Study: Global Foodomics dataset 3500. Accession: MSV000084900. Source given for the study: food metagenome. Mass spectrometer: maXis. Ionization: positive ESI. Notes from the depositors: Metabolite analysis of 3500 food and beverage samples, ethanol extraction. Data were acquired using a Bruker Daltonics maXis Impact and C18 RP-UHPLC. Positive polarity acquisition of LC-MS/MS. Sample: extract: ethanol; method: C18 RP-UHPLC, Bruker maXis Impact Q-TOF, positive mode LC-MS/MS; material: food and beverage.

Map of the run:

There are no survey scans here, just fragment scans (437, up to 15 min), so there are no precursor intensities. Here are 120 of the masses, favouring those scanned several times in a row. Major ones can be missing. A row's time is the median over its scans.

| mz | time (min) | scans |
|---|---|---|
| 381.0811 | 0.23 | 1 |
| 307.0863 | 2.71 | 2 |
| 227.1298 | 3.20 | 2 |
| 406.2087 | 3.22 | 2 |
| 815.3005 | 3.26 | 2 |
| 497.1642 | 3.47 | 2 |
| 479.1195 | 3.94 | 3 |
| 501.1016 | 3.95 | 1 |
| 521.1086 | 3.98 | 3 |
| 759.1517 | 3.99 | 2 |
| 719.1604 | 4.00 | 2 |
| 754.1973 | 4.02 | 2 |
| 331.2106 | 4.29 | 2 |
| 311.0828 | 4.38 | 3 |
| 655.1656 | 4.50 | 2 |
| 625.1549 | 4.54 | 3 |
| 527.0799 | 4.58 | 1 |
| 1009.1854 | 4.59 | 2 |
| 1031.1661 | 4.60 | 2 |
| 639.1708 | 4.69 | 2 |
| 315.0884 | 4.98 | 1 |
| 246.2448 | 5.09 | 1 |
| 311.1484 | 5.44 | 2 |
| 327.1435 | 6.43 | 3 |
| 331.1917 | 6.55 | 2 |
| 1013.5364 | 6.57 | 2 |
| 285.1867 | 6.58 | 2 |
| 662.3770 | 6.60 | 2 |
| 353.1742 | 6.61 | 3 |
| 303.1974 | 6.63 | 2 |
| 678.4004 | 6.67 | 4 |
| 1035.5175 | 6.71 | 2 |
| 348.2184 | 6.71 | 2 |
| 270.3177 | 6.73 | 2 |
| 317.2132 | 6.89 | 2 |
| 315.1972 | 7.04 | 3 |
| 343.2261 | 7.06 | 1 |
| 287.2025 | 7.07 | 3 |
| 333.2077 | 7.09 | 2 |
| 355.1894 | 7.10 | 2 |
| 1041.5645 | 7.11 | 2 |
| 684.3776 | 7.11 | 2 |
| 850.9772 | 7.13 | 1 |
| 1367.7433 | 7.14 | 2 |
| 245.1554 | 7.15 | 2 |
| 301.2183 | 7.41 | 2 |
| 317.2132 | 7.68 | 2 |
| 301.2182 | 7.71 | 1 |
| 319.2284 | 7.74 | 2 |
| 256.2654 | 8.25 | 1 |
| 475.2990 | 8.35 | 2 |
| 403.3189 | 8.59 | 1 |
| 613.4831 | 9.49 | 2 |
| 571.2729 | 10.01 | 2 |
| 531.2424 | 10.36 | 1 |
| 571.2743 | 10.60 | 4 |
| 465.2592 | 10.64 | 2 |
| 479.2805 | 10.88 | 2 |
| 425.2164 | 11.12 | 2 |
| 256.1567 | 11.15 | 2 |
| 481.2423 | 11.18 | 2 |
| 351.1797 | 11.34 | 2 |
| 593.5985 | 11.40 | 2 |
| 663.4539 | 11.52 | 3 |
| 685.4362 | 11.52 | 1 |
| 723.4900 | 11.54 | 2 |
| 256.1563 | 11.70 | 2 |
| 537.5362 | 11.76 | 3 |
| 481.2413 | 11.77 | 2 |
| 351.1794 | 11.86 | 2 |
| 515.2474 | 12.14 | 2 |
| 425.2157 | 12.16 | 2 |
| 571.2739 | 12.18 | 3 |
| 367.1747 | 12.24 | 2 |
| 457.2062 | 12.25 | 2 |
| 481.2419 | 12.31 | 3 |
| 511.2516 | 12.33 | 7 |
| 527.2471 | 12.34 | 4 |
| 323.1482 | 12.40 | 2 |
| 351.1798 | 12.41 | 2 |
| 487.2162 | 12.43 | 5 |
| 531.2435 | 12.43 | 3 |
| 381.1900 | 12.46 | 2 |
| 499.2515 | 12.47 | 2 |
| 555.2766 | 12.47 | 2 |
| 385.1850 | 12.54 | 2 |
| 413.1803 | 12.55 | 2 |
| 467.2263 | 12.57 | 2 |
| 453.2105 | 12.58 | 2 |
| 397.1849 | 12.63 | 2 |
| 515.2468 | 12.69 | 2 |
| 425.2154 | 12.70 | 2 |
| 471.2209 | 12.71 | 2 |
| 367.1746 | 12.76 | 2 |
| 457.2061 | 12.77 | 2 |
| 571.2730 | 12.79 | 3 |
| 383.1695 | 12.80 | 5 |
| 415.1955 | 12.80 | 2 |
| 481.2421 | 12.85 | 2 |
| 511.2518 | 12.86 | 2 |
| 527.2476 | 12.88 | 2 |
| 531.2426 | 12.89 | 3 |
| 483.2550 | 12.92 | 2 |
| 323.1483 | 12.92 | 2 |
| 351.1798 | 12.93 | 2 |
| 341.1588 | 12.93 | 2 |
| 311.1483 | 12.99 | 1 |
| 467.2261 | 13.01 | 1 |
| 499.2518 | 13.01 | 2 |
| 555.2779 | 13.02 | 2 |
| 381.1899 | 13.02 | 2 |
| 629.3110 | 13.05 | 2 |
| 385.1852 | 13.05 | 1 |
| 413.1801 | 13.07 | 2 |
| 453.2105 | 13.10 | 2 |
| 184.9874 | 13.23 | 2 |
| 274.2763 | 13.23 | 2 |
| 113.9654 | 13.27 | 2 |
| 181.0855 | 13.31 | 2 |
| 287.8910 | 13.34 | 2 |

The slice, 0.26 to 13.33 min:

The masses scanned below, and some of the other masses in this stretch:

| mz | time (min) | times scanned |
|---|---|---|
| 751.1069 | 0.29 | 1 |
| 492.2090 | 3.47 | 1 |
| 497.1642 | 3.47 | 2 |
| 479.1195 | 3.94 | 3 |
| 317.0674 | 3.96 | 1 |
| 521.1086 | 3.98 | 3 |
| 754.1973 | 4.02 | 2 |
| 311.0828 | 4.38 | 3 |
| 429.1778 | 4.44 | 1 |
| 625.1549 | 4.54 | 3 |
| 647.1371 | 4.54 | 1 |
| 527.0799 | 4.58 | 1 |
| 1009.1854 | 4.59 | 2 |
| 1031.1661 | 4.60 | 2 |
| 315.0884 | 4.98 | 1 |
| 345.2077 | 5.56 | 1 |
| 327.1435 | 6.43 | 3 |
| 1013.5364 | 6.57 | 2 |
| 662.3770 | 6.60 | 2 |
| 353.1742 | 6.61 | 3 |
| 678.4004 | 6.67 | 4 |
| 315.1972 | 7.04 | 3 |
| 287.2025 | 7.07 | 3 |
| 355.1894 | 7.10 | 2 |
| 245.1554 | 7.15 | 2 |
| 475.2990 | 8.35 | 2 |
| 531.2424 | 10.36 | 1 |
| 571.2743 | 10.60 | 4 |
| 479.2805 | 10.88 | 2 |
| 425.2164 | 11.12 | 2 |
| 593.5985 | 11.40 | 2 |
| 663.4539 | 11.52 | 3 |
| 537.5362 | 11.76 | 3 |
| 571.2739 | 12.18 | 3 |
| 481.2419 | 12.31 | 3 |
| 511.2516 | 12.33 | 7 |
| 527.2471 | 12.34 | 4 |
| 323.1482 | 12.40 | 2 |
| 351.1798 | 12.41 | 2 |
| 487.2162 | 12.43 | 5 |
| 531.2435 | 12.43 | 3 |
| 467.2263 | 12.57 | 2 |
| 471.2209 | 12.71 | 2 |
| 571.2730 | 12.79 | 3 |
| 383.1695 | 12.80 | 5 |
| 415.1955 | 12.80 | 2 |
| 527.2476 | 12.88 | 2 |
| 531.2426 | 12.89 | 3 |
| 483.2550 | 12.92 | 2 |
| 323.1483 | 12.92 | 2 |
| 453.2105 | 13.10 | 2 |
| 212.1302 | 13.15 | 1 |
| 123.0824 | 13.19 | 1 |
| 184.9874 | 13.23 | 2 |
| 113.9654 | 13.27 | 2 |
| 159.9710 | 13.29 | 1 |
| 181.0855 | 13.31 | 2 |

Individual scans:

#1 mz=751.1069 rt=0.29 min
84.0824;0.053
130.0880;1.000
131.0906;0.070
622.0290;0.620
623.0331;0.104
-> Small ions: 130.0880 C6H12NO2+, 84.0824 C5H10N+.

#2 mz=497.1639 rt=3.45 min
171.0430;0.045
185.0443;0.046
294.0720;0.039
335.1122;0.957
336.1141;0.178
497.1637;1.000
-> Fragments: 335.1122 C15H20NaO7+, 185.0443 C6H10NaO5+, 171.0430 C9H8NaO2+. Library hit: 4-Allyl-o-phenylenebis(beta-D-glucopyranoside); C21H30O12; [M+Na]+; c1cc(CC=C)cc(OC2OC(CO)C(O)C(O)C2O)c1OC1OC(CO)C(O)C(O)C1O. No standard was run, so an isomer is possible. Belongs to Organic oxygen compounds > Organooxygen compounds.

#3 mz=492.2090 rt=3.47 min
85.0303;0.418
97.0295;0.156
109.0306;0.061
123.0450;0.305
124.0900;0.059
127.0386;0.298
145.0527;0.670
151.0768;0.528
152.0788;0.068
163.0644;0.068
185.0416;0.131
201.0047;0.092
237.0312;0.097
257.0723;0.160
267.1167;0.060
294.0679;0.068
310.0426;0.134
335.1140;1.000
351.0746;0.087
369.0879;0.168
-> Comes out with scan 2, and the two masses fit one molecule, C21H30O12, as [M+Na]+ there and [M+NH4]+ here. The ion is then C21H34NO12+.

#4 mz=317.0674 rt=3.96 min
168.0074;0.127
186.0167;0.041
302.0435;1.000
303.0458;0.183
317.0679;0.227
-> Ion formula C16H13O7+; adduct and structure open. Possibly formed in the source.

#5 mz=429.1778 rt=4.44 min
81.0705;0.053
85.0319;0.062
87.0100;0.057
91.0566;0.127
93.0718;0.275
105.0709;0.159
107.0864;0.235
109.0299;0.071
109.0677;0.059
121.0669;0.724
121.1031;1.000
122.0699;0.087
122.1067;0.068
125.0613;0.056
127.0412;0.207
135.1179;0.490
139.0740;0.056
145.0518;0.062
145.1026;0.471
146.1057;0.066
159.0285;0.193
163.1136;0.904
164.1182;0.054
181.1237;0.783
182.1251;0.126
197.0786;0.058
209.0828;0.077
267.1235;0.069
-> Peaks explained: 181.1237 C11H17O2+, 163.1136 C11H15O+, 121.1031 C9H13+. Likely formula C20H28O10 ([M+H]+, ion C20H29O10+). (p = 0.86)

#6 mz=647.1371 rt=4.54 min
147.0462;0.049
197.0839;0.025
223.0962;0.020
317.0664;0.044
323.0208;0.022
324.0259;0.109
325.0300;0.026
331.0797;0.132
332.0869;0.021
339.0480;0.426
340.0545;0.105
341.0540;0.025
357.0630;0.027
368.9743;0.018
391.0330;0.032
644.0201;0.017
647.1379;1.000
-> Tentative formulas, best first: C28H27N2O16+ 0.20.

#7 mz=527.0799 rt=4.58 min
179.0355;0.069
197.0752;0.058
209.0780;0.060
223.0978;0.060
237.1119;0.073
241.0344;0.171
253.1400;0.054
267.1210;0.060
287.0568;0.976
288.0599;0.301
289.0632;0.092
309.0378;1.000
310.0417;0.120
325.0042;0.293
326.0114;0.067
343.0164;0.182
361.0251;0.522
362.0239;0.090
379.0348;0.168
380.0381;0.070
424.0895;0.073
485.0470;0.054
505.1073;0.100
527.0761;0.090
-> Fragment formulas: 379.0348 C16H11O11+, 361.0251 C16H9O10+, 241.0344 C8H10NaO7+, 179.0355 C9H7O4+. Likely formula C23H20O13 ([M+Na]+, ion C23H20NaO13+). (p = 0.98)

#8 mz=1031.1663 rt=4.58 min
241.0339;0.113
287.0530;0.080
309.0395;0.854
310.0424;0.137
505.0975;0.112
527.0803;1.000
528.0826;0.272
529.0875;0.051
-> Appears at about the same time as scan 7, and the two masses fit one molecule, C23H20O13, as [M+Na]+ there and [2M+Na]+ here. So this ion is probably C46H40NaO26+.

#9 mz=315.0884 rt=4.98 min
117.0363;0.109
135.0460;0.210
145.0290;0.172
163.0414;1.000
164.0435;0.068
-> Assigned ions: 163.0414 C9H7O3+, 135.0460 C8H7O2+. Likely formula C17H14O6 ([M+H]+, ion C17H15O6+). (p = 0.81).
Chance of each structure for C17H14O6 [M+H]+:
- 3,4-Dihydroxycinnamoyl-(Z)-2-(3,4-dihydroxyphenyl)ethenol, O=C(C=Cc1ccc(O)c(O)c1)OC=Cc1ccc(O)c(O)c1 27%
- O=C(C=Cc1ccc(O)c(O)c1)Cc1ccc(O)cc1C(=O)O 6%
- O=C(C=Cc1ccc(O)c(O)c1)OC=Cc1cc(O)cc(O)c1 4%
- something else 63%

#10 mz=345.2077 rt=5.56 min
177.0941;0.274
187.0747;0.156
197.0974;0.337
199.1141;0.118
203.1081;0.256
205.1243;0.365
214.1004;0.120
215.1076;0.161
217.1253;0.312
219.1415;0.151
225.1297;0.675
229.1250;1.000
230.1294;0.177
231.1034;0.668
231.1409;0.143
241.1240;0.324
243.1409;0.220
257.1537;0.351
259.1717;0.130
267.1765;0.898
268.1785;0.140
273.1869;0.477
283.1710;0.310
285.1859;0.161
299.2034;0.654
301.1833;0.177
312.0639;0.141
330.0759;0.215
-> Fragment formulas: 267.1765 C19H23O+, 231.1034 C14H15O3+, 229.1250 C15H17O2+, 225.1297 C16H17O+. Likely formula C21H28O4 ([M+H]+, ion C21H29O4+). (p = 0.90). Likely class: Prenol lipids.
Chance of each structure for C21H28O4 [M+H]+:
- COc1c(C(C)C)cc2c(c1O)C13CCC(OC1=O)C(C)(C)C3CC2 16%
- COc1c(C(C)C)cc2c(c1O)C13CCCC(C)(C)C1CC2OC3=O 7%
- CC(C)c1cc2c(c(O)c1O)C13CCCC(C)(C)C1CCC2OC3=O 6%
- COc1c(C(C)C)cc2c(c1O)CC13CCCC(C)(C(=O)O1)C3CC2 3%
- something else 68%

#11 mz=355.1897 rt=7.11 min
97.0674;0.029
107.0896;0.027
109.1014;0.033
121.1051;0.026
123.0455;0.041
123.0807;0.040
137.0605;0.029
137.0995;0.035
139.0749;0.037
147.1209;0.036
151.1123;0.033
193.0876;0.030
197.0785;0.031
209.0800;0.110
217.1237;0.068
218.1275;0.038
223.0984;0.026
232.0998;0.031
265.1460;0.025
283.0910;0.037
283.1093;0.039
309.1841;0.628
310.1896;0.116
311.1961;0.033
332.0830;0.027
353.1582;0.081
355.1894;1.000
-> [M+Na]+ of C20H28O4; probably Carnosic acid, CC(C)c1cc2c(c(O)c1O)C1(C(=O)O)CCCC(C)(C)C1CC2 or a near isomer. (p = 0.76) Likely class: Prenol lipids. This ion alone may not settle the call.

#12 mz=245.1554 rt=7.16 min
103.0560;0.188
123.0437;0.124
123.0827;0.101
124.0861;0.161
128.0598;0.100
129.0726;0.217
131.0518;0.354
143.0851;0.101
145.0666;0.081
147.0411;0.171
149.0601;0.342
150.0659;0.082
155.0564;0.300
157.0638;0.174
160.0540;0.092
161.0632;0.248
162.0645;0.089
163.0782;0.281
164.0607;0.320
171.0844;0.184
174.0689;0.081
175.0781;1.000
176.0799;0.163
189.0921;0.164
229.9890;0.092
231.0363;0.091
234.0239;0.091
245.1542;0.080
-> Small ions: 123.0827 C8H11O+, 103.0560 C8H7+.

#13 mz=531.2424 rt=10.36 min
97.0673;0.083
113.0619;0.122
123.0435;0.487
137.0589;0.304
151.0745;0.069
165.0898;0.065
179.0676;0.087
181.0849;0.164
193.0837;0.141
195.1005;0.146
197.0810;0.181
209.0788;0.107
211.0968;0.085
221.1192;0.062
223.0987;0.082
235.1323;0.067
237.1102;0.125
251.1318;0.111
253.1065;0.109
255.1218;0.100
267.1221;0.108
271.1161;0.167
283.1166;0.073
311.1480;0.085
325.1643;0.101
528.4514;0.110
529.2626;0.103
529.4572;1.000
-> Small ions: 113.0619 C6H9O2+.

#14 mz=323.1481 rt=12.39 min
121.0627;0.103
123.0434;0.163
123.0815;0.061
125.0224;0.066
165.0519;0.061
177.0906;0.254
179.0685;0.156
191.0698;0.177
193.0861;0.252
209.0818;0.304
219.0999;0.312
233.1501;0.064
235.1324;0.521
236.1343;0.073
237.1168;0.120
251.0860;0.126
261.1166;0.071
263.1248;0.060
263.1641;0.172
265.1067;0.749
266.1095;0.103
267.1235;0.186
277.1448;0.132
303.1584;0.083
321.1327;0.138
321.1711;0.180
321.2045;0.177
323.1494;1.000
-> Losses from the precursor: CH2O2 to 277.1448. Assigned product ions: 265.1067 C12H18NaO5+, 235.1324 C12H20NaO3+. Likely formula C15H24O6 ([M+Na]+, ion C15H24NaO6+). (p = 0.83)

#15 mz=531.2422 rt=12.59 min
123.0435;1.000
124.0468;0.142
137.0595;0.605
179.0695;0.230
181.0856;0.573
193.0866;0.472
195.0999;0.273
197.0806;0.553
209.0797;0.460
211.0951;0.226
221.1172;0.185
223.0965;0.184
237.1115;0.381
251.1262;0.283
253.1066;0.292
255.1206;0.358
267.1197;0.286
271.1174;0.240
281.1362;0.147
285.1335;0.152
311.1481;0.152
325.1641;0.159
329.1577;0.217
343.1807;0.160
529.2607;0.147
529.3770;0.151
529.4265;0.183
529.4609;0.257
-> No annotation.

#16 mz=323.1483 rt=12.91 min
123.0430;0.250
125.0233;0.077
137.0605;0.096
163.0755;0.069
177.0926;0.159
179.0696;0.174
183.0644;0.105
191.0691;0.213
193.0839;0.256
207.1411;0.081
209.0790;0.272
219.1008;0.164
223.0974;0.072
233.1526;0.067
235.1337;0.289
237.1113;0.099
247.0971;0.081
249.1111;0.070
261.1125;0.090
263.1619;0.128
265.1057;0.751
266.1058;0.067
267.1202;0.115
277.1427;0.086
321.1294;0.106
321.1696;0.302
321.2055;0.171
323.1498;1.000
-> Losses from the precursor: C6H10O4 to 177.0926. Best ion formula, uncertain: C15H24NaO6+. The call may need more than this one scan.

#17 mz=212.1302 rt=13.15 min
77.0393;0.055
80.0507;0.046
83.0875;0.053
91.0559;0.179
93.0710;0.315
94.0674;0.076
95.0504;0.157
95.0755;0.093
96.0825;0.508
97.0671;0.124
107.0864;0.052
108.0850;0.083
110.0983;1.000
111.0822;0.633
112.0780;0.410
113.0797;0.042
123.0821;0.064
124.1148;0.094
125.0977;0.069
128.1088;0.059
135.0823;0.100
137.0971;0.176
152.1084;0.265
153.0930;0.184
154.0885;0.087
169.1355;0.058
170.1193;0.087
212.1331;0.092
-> Small ions: 111.0822 C7H11O+, 110.0983 C7H12N+, 96.0825 C6H10N+, 93.0710 C7H9+, 91.0559 C7H7+.

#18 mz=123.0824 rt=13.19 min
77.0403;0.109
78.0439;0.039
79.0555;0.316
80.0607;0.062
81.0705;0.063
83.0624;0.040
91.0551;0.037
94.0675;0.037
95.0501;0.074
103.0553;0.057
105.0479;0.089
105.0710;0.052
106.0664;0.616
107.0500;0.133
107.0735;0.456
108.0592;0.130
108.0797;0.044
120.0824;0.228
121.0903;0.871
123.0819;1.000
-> Losses from the precursor: C2H6O to 77.0403. Small ions: 105.0710 C8H9+, 81.0705 C6H9+, 79.0555 C6H7+, 77.0403 C6H5+.

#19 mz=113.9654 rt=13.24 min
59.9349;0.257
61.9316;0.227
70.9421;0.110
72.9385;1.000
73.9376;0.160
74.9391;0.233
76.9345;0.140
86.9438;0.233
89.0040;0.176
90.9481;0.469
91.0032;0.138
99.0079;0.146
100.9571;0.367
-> Likely inorganic or metal-containing ion. (p = 0.80)

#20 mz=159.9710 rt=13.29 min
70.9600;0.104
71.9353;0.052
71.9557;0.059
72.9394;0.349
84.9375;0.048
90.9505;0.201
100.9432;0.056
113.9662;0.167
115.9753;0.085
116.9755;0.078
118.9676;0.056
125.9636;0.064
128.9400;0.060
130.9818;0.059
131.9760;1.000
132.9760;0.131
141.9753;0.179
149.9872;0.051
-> Likely inorganic or metal-containing ion. (p = 0.80)

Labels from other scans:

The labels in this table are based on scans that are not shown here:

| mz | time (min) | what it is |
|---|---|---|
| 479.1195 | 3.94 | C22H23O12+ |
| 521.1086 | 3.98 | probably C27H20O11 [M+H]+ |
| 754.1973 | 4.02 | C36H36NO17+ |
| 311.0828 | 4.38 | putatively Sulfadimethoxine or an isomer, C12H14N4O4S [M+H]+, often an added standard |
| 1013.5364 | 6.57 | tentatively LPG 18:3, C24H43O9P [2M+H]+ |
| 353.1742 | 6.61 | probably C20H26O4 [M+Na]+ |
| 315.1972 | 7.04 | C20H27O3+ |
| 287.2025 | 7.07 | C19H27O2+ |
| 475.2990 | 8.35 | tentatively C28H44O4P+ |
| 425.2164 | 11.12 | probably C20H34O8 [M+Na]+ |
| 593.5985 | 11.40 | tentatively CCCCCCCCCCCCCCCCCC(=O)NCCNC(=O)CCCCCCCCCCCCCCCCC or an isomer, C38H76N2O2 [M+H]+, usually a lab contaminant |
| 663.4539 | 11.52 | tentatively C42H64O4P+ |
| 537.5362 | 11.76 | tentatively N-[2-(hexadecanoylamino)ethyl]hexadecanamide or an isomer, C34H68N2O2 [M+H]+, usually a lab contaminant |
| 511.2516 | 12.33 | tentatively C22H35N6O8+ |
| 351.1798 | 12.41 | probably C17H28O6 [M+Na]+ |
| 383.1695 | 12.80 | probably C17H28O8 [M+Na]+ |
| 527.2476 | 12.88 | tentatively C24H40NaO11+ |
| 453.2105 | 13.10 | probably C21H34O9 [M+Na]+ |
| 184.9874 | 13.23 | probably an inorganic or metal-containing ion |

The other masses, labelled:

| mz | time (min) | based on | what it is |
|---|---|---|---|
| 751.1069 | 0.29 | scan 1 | unknown |
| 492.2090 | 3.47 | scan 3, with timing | probably [M+NH4]+ of the molecule that gives 497.1642 (C21H30O12) |
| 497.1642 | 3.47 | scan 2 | putatively 4-Allyl-o-phenylenebis(beta-D-glucopyranoside) or an isomer, C21H30O12 [M+Na]+ |
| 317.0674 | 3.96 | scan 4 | probably C16H13O7+ |
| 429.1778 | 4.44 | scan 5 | probably C20H28O10 [M+H]+ |
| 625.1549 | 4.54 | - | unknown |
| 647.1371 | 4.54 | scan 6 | unknown |
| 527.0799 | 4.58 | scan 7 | probably C23H20O13 [M+Na]+ |
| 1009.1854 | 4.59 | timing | probably [2M+H]+ of the molecule that gives 527.0799 (C23H20O13) |
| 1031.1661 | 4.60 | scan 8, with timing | probably [2M+Na]+ of the molecule that gives 527.0799 (C23H20O13) |
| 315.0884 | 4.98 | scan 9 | probably C17H14O6 [M+H]+ |
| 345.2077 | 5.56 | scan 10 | probably C21H28O4 [M+H]+ |
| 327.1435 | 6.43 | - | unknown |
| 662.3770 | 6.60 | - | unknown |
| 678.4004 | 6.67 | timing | probably [2M+NH4]+ of the molecule that gives 353.1742 (C20H26O4) |
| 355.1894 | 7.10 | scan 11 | likely Carnosic acid or an isomer, C20H28O4 [M+Na]+ |
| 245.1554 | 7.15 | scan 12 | unknown |
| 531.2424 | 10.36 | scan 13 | unknown |
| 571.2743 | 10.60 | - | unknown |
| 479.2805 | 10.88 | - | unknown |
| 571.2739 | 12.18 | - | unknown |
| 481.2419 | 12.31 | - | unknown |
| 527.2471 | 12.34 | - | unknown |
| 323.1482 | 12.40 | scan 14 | probably C15H24O6 [M+Na]+ |
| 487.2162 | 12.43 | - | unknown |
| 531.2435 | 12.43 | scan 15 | unknown |
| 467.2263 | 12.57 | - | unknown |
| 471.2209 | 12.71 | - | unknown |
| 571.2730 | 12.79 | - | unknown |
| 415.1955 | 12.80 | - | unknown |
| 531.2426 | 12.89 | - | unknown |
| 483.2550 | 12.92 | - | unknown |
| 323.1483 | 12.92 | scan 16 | tentatively C15H24NaO6+ |
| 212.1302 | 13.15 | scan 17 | unknown |
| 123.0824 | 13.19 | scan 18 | unknown |
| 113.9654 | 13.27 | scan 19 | probably an inorganic or metal-containing ion |
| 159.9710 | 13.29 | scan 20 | probably an inorganic or metal-containing ion |
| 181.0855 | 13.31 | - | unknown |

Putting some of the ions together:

- At 3.47 min, 2 masses probably come from one molecule, putatively 4-Allyl-o-phenylenebis(beta-D-glucopyranoside) or an isomer (C21H30O12): 497.1642 [M+Na]+ and 492.2090 [M+NH4]+.
- At 4.58 min, 3 masses probably come from one molecule, C23H20O13: 527.0799 [M+Na]+, 1009.1854 [2M+H]+ and 1031.1661 [2M+Na]+.
- At 6.61 min, 2 masses probably come from one molecule, C20H26O4: 353.1742 [M+Na]+ and 678.4004 [2M+NH4]+.